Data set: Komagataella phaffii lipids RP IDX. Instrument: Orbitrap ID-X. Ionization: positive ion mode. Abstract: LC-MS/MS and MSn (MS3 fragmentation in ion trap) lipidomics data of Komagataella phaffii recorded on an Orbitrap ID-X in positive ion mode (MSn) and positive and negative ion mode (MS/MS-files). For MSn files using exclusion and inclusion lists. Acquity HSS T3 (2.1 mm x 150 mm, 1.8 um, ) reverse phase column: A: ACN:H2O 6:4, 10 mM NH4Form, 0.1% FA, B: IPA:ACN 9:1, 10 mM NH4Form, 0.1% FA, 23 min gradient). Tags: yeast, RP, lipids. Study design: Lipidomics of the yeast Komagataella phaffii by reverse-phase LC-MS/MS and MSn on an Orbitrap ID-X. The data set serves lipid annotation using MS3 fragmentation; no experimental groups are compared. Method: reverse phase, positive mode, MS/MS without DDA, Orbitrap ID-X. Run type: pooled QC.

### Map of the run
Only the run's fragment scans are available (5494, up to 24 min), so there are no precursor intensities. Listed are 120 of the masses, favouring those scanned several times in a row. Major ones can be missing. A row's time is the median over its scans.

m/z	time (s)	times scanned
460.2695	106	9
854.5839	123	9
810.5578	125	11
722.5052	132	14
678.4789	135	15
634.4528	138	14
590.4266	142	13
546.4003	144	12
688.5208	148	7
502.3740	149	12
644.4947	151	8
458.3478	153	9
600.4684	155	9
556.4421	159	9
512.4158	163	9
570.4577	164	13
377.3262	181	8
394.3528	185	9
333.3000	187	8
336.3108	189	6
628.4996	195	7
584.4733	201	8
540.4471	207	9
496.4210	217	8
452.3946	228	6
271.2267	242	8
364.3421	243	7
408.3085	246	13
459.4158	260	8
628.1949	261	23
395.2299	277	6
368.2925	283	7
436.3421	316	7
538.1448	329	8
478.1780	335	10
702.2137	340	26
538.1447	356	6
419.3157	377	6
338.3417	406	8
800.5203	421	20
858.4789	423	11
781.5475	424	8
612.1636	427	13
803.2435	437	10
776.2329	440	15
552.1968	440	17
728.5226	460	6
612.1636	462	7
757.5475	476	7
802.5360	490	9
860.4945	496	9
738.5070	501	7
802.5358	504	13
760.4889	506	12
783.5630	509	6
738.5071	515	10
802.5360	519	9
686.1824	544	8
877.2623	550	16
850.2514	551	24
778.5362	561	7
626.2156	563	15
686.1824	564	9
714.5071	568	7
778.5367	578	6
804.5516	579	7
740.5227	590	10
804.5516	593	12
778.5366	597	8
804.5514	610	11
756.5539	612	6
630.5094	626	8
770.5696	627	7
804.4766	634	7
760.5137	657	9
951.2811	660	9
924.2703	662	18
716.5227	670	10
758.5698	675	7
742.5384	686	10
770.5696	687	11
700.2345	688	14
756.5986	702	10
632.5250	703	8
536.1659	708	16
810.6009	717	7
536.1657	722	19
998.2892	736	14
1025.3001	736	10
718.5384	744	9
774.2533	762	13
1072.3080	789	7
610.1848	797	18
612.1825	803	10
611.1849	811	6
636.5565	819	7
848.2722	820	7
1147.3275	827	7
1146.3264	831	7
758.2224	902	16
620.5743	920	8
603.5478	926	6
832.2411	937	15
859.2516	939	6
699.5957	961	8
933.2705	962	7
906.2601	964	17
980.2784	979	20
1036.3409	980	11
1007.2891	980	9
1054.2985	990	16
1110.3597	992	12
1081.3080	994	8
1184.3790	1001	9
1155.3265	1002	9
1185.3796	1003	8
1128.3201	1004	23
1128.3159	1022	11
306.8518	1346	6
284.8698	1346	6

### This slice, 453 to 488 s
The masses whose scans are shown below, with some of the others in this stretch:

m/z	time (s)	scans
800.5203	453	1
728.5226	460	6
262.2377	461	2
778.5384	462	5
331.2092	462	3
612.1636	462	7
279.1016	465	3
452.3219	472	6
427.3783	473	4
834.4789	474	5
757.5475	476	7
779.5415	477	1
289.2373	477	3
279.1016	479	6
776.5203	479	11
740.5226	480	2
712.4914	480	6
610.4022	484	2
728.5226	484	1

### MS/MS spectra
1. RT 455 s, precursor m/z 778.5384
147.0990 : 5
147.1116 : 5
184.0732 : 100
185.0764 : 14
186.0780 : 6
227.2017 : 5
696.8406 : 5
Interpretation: Fragments are those of a phosphatidylcholine. Mass fits PC 36:6, C44H76NO8P, as [M+H]+.
Peak assignments: m/z 184.0732 C5H15NO4P+

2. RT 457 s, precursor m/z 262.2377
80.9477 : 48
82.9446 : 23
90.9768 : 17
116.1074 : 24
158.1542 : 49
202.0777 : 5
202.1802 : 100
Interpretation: C14H32NO3+; most likely C14H31NO3 as [M+H]+. No structure assigned. (p = 0.73).
Ranked candidates for C14H31NO3 [M+H]+: 2-ethoxy-N,N-bis(2-propan-2-yloxyethyl)ethanamine, CCOCCN(CCOC(C)C)CCOC(C)C (0.09); CCCOCCN(CCOCC)CCOCCC (in silico) (0.08); other (0.83)
Peak assignments: m/z 116.1074 C6H14NO+ (C8H18O2 lost); m/z 158.1542 C9H20NO+ (C5H12O2 lost); m/z 202.1802 C11H24NO2+ (C3H8O lost)

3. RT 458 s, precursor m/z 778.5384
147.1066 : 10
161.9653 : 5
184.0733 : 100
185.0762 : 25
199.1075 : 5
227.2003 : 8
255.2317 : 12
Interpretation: Lipid: PC 36:6 (C44H76NO8P, [M+H]+).
Peak assignments: m/z 184.0733 C5H15NO4P+; m/z 227.2003 C14H27O2+; m/z 255.2317 C16H31O2+

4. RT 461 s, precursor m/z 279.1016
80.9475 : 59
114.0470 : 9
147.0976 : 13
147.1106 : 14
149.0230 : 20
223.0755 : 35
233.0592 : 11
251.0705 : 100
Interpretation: Tentative composition C18H15O3+. (p = 0.67).
Peak assignments: m/z 149.0230 C8H5O3+ (C10H10 lost); m/z 223.0755 C15H11O2+ (C3H4O lost); m/z 233.0592 C16H9O2+ (C2H6O lost); m/z 251.0705 C16H11O3+ (C2H4 lost)

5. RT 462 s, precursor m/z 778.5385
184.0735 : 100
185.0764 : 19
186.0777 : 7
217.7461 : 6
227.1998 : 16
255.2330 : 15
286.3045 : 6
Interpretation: Level 3: PC 36:6 | C44H76NO8P | [M+H]+. Only the total of carbons and double bonds is known.
Peak assignments: m/z 184.0735 C5H15NO4P+; m/z 227.1998 C14H27O2+

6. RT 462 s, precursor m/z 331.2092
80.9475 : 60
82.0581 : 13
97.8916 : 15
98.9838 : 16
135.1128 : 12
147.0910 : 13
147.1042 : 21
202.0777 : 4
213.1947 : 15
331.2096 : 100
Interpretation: Small ions: 147.0910 C9H11N2+, 135.1128 C5H15N2O2+.

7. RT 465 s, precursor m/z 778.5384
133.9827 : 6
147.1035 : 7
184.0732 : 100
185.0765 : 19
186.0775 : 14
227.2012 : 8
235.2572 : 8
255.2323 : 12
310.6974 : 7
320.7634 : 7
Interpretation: Fragments are those of a phosphatidylcholine. Mass fits PC 36:6, C44H76NO8P, as [M+H]+.
Peak assignments: m/z 184.0732 C5H15NO4P+; m/z 255.2323 C16H31O2+

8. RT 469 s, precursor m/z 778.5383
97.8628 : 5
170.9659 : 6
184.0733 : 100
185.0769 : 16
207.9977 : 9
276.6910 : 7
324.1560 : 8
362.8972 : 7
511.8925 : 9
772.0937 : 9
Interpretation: PC 36:6, C44H76NO8P, [M+H]+; phosphatidylcholine by its class-specific fragments.
Peak assignments: m/z 184.0733 C5H15NO4P+; m/z 324.1560 C13H27NO6P+

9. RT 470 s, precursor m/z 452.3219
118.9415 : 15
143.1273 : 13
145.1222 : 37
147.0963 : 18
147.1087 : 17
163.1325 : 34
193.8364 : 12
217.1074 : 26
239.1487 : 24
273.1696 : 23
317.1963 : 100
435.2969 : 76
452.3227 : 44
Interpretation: Tentative composition C22H46NO8+.

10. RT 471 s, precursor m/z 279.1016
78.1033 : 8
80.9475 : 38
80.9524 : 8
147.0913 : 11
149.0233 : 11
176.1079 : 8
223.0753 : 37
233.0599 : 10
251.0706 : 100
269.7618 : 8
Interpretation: Tentative composition C18H15O3+. (p = 0.67).
Peak assignments: m/z 149.0233 C8H5O3+ (C10H10 lost); m/z 223.0753 C15H11O2+ (C3H4O lost); m/z 233.0599 C16H9O2+ (C2H6O lost); m/z 251.0706 C16H11O3+ (C2H4 lost)

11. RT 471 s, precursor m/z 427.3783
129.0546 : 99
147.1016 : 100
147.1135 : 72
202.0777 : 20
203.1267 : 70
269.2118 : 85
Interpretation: C26H51O4+; most likely C26H50O4 as [M+H]+. No structure assigned. (p = 0.94).
Ranked candidates for C26H50O4 [M+H]+: bis(8-methylnonyl) hexanedioate, CC(C)CCCCCCCOC(=O)CCCCC(=O)OCCCCCCCC(C)C (0.09); didecyl hexanedioate, CCCCCCCCCCOC(=O)CCCCC(=O)OCCCCCCCCCC (0.03); other (0.88)
Peak assignments: m/z 129.0546 C6H9O3+; m/z 147.1016 C7H15O3+; m/z 203.1267 C10H19O4+

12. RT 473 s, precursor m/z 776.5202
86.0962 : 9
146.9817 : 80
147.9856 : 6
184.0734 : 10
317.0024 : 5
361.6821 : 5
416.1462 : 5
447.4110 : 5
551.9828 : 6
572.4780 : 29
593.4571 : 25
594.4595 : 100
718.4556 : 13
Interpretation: Likely the lipid PC 34:4 (C42H76NO8P, [M+Na]+). (p = 0.80).
Peak assignments: m/z 86.0962 C5H12N+; m/z 146.9817 C2H5NaO4P+; m/z 594.4595 C33H66NNaO4P+ (C9H10O4 lost)

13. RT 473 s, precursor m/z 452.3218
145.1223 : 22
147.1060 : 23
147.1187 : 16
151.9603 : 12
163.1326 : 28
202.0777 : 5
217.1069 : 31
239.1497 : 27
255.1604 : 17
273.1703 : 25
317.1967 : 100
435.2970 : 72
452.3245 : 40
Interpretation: Small ions: 163.1326 C8H19O3+, 145.1223 C8H17O2+.

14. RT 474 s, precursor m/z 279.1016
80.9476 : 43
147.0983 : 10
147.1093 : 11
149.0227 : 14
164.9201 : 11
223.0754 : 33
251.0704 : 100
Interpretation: Tentative composition C18H15O3+. (p = 0.67).
Peak assignments: m/z 149.0227 C8H5O3+ (C10H10 lost); m/z 223.0754 C15H11O2+ (C3H4O lost); m/z 251.0704 C16H11O3+ (C2H4 lost)

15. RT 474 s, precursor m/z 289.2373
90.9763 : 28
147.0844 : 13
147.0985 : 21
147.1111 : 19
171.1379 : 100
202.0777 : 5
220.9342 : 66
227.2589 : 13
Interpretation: C16H33O4+; most likely C16H32O4 as [M+H]+. No structure assigned. Much of the strong signal is not assigned to this ion.

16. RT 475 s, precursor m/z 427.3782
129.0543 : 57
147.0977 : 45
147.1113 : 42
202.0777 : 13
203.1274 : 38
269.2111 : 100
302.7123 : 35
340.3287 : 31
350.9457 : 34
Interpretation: C26H51O4+; most likely C26H50O4 as [M+H]+. No structure assigned.

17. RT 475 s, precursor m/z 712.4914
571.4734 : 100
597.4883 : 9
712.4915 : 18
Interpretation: Composition C39H71NO8P+; not identified further.

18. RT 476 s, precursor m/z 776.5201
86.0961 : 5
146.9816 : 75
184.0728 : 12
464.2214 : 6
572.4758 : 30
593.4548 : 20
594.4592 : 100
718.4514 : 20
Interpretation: Likely the lipid PC 34:4 (C42H76NO8P, [M+Na]+). (p = 0.81).
Peak assignments: m/z 86.0961 C5H12N+; m/z 146.9816 C2H5NaO4P+; m/z 572.4758 C31H68NNaO4P+; m/z 593.4548 C39H61O4+; m/z 718.4514 C39H68NaO8P+•

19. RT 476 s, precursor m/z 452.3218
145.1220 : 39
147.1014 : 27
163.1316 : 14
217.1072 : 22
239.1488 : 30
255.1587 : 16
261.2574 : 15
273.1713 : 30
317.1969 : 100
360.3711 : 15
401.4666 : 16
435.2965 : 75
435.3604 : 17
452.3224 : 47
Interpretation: Tentative composition C22H46NO8+.

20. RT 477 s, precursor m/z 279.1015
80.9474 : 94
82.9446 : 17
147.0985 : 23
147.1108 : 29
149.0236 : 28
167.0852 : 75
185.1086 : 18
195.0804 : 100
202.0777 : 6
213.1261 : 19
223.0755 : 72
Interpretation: Tentative composition C18H15O3+. (p = 0.57).
Peak assignments: m/z 149.0236 C8H5O3+ (C10H10 lost); m/z 167.0852 C13H11+ (C5H4O3 lost); m/z 195.0804 C14H11O+ (C4H4O2 lost); m/z 223.0755 C15H11O2+ (C3H4O lost)

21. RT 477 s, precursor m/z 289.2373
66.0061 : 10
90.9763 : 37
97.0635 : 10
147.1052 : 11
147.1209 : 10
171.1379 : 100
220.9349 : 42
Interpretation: C16H33O4+; most likely C16H32O4 as [M+H]+. No structure assigned. (p = 0.98). Likely class: Fatty Acyls.
Ranked candidates for C16H32O4 [M+H]+: 2-(2-butoxyethoxy)ethyl octanoate, CCCCCCCC(=O)OCCOCCOCCCC (0.13); 2-(2-butoxyethoxy)ethyl 2-ethylhexanoate, CCCCOCCOCCOC(=O)C(CC)CCCC (0.13); other (0.74)
Peak assignments: m/z 171.1379 C10H19O2+ (C6H14O2 lost)

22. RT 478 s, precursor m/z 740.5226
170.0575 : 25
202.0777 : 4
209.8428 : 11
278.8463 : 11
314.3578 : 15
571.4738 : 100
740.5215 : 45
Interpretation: C41H75NO8P+; most likely C41H74NO8P as [M+H]+. No structure assigned. (p = 0.98). Likely class: Glycerophospholipids.
Ranked candidates for C41H74NO8P [M+H]+: CCC=CCC=CCC=CCCCCCCCC(=O)OCC(COP(=O)(O)OCCN(C)C)OC(=O)CCCCCCCC=CCCCCCC (0.04); CCCCC=CCCCCCCCC(=O)OC(COC(=O)CCCCCCC=CCC=CCC=CCCCCC)COP(=O)(O)OCCN(C)C (0.04); CCCCC=CCCCCCCCC(=O)OCC(COP(=O)(O)OCCN(C)C)OC(=O)CCCCCCC=CCC=CCC=CCCCCC (0.04); other (0.88)
Peak assignments: m/z 170.0575 C4H13NO4P+; m/z 571.4738 C40H61NO+•; m/z 740.5215 C41H75NO8P+ precursor

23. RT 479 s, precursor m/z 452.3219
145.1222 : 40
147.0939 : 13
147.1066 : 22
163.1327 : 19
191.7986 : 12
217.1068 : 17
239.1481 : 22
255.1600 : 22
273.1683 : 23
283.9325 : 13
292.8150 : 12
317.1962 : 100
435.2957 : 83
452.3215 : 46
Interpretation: Tentative composition C22H46NO8+.

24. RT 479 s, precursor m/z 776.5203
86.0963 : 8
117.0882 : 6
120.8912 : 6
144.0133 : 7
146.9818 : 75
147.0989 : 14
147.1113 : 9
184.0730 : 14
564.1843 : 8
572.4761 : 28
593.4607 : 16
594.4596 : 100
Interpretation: Likely the lipid PC 34:4 (C42H76NO8P, [M+Na]+). (p = 0.78).
Peak assignments: m/z 86.0963 C5H12N+; m/z 146.9818 C2H5NaO4P+; m/z 572.4761 C31H68NNaO4P+; m/z 594.4596 C33H66NNaO4P+ (C9H10O4 lost)

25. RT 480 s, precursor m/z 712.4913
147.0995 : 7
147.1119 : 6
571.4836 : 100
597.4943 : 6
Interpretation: A weak lead: PA 36:5, C39H67O8P, [M+NH4]+. (p = 0.57).
Peak assignments: m/z 571.4836 C34H68O4P+ (C5H3NO4 lost)

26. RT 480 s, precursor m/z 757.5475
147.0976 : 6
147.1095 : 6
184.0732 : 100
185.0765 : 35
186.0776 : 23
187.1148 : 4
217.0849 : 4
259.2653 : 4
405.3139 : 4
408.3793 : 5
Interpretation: Tentative composition C41H78N2O8P+. This ion alone may not settle the call. (p = 0.75).
Peak assignments: m/z 184.0732 C5H15NO4P+; m/z 217.0849 C13H13O3+; m/z 405.3139 C29H41O+

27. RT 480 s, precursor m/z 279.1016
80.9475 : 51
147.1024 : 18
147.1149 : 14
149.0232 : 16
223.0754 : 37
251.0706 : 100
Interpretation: Tentative composition C18H15O3+. (p = 0.67).
Peak assignments: m/z 149.0232 C8H5O3+ (C10H10 lost); m/z 223.0754 C15H11O2+ (C3H4O lost); m/z 251.0706 C16H11O3+ (C2H4 lost)

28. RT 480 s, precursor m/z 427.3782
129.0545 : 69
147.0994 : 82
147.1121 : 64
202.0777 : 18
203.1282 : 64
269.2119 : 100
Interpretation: C26H51O4+; most likely C26H50O4 as [M+H]+. No structure assigned.

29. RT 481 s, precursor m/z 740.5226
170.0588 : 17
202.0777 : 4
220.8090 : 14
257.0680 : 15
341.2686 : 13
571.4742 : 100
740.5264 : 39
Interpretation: C41H75NO8P+; most likely C41H74NO8P as [M+H]+. No structure assigned. (p = 0.98). Likely class: Glycerophospholipids.
Ranked candidates for C41H74NO8P [M+H]+: CCC=CCC=CCC=CCCCCCCCC(=O)OCC(COP(=O)(O)OCCN(C)C)OC(=O)CCCCCCCC=CCCCCCC (0.04); CCCCC=CCCCCCCCC(=O)OC(COC(=O)CCCCCCC=CCC=CCC=CCCCCC)COP(=O)(O)OCCN(C)C (0.04); CCCCC=CCCCCCCCC(=O)OCC(COP(=O)(O)OCCN(C)C)OC(=O)CCCCCCC=CCC=CCC=CCCCCC (0.04); other (0.88)
Peak assignments: m/z 170.0588 C11H8NO+; m/z 257.0680 C14H11NO4+•; m/z 341.2686 C20H37O4+; m/z 571.4742 C40H61NO+•; m/z 740.5264 C41H75NO8P+ precursor

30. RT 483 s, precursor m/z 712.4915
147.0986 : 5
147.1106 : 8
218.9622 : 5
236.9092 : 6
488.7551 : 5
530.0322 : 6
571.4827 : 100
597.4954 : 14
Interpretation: A weak lead: PA 36:5, C39H67O8P, [M+NH4]+. (p = 0.61).
Peak assignments: m/z 571.4827 C34H68O4P+ (C5H3NO4 lost)

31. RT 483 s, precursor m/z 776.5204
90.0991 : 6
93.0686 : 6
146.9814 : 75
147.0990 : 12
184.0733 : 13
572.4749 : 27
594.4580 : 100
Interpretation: Tentative composition C42H76NNaO8P+. (p = 0.81). Likely class: Glycerophospholipids.
Peak assignments: m/z 146.9814 C2H5NaO4P+

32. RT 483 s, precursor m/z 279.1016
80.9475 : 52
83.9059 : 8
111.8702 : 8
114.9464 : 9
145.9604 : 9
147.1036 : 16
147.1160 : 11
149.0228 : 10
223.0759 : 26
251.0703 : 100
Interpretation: Tentative composition C18H15O3+. (p = 0.67).
Peak assignments: m/z 149.0228 C8H5O3+ (C10H10 lost); m/z 223.0759 C15H11O2+ (C3H4O lost); m/z 251.0703 C16H11O3+ (C2H4 lost)

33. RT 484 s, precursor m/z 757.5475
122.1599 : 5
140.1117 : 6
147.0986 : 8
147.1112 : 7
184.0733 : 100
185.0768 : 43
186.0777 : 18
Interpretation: Tentative composition C41H78N2O8P+. This ion alone may not settle the call. (p = 0.70).
Peak assignments: m/z 184.0733 C5H15NO4P+

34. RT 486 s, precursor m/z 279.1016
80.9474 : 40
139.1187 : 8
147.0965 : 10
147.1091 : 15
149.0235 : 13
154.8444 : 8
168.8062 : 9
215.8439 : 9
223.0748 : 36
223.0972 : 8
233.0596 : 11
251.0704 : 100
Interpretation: Tentative composition C18H15O3+. (p = 0.67).
Peak assignments: m/z 149.0235 C8H5O3+ (C10H10 lost); m/z 223.0748 C15H11O2+ (C3H4O lost); m/z 233.0596 C16H9O2+ (C2H6O lost); m/z 251.0704 C16H11O3+ (C2H4 lost)

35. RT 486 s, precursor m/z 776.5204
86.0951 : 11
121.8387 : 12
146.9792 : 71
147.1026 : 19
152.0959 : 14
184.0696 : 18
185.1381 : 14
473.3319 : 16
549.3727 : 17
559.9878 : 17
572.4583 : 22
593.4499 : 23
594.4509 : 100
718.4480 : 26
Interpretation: Likely the lipid PC 34:4 (C42H76NO8P, [M+Na]+).

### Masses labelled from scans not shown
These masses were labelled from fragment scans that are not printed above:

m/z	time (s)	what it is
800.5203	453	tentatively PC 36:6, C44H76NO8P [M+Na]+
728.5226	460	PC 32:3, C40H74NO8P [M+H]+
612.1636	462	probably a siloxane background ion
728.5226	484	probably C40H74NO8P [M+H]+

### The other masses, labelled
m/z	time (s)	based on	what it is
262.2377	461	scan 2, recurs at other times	probably C14H31NO3 [M+H]+ (perhaps background, or a peak's tail)
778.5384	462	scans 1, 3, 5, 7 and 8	PC 36:6, C44H76NO8P [M+H]+
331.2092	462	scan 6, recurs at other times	unlabelled (perhaps background, or a peak's tail)
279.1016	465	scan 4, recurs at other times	tentatively C18H15O3+ (perhaps background, or a peak's tail)
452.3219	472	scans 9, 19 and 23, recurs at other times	tentatively C22H46NO8+ (perhaps background, or a peak's tail)
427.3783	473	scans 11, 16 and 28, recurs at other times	probably C26H50O4 [M+H]+ (perhaps background, or a peak's tail)
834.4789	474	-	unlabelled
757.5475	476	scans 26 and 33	tentatively C41H78N2O8P+
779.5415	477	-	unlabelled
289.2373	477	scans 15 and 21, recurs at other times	probably C16H32O4 [M+H]+ (the spectrum may be mixed) (perhaps background, or a peak's tail)
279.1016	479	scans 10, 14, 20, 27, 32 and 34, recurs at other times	tentatively C18H15O3+ (perhaps background, or a peak's tail)
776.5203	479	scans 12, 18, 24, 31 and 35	likely PC 34:4, C42H76NO8P [M+Na]+
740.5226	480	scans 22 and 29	probably C41H74NO8P [M+H]+
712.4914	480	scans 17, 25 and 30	tentatively PA 36:5, C39H67O8P [M+NH4]+
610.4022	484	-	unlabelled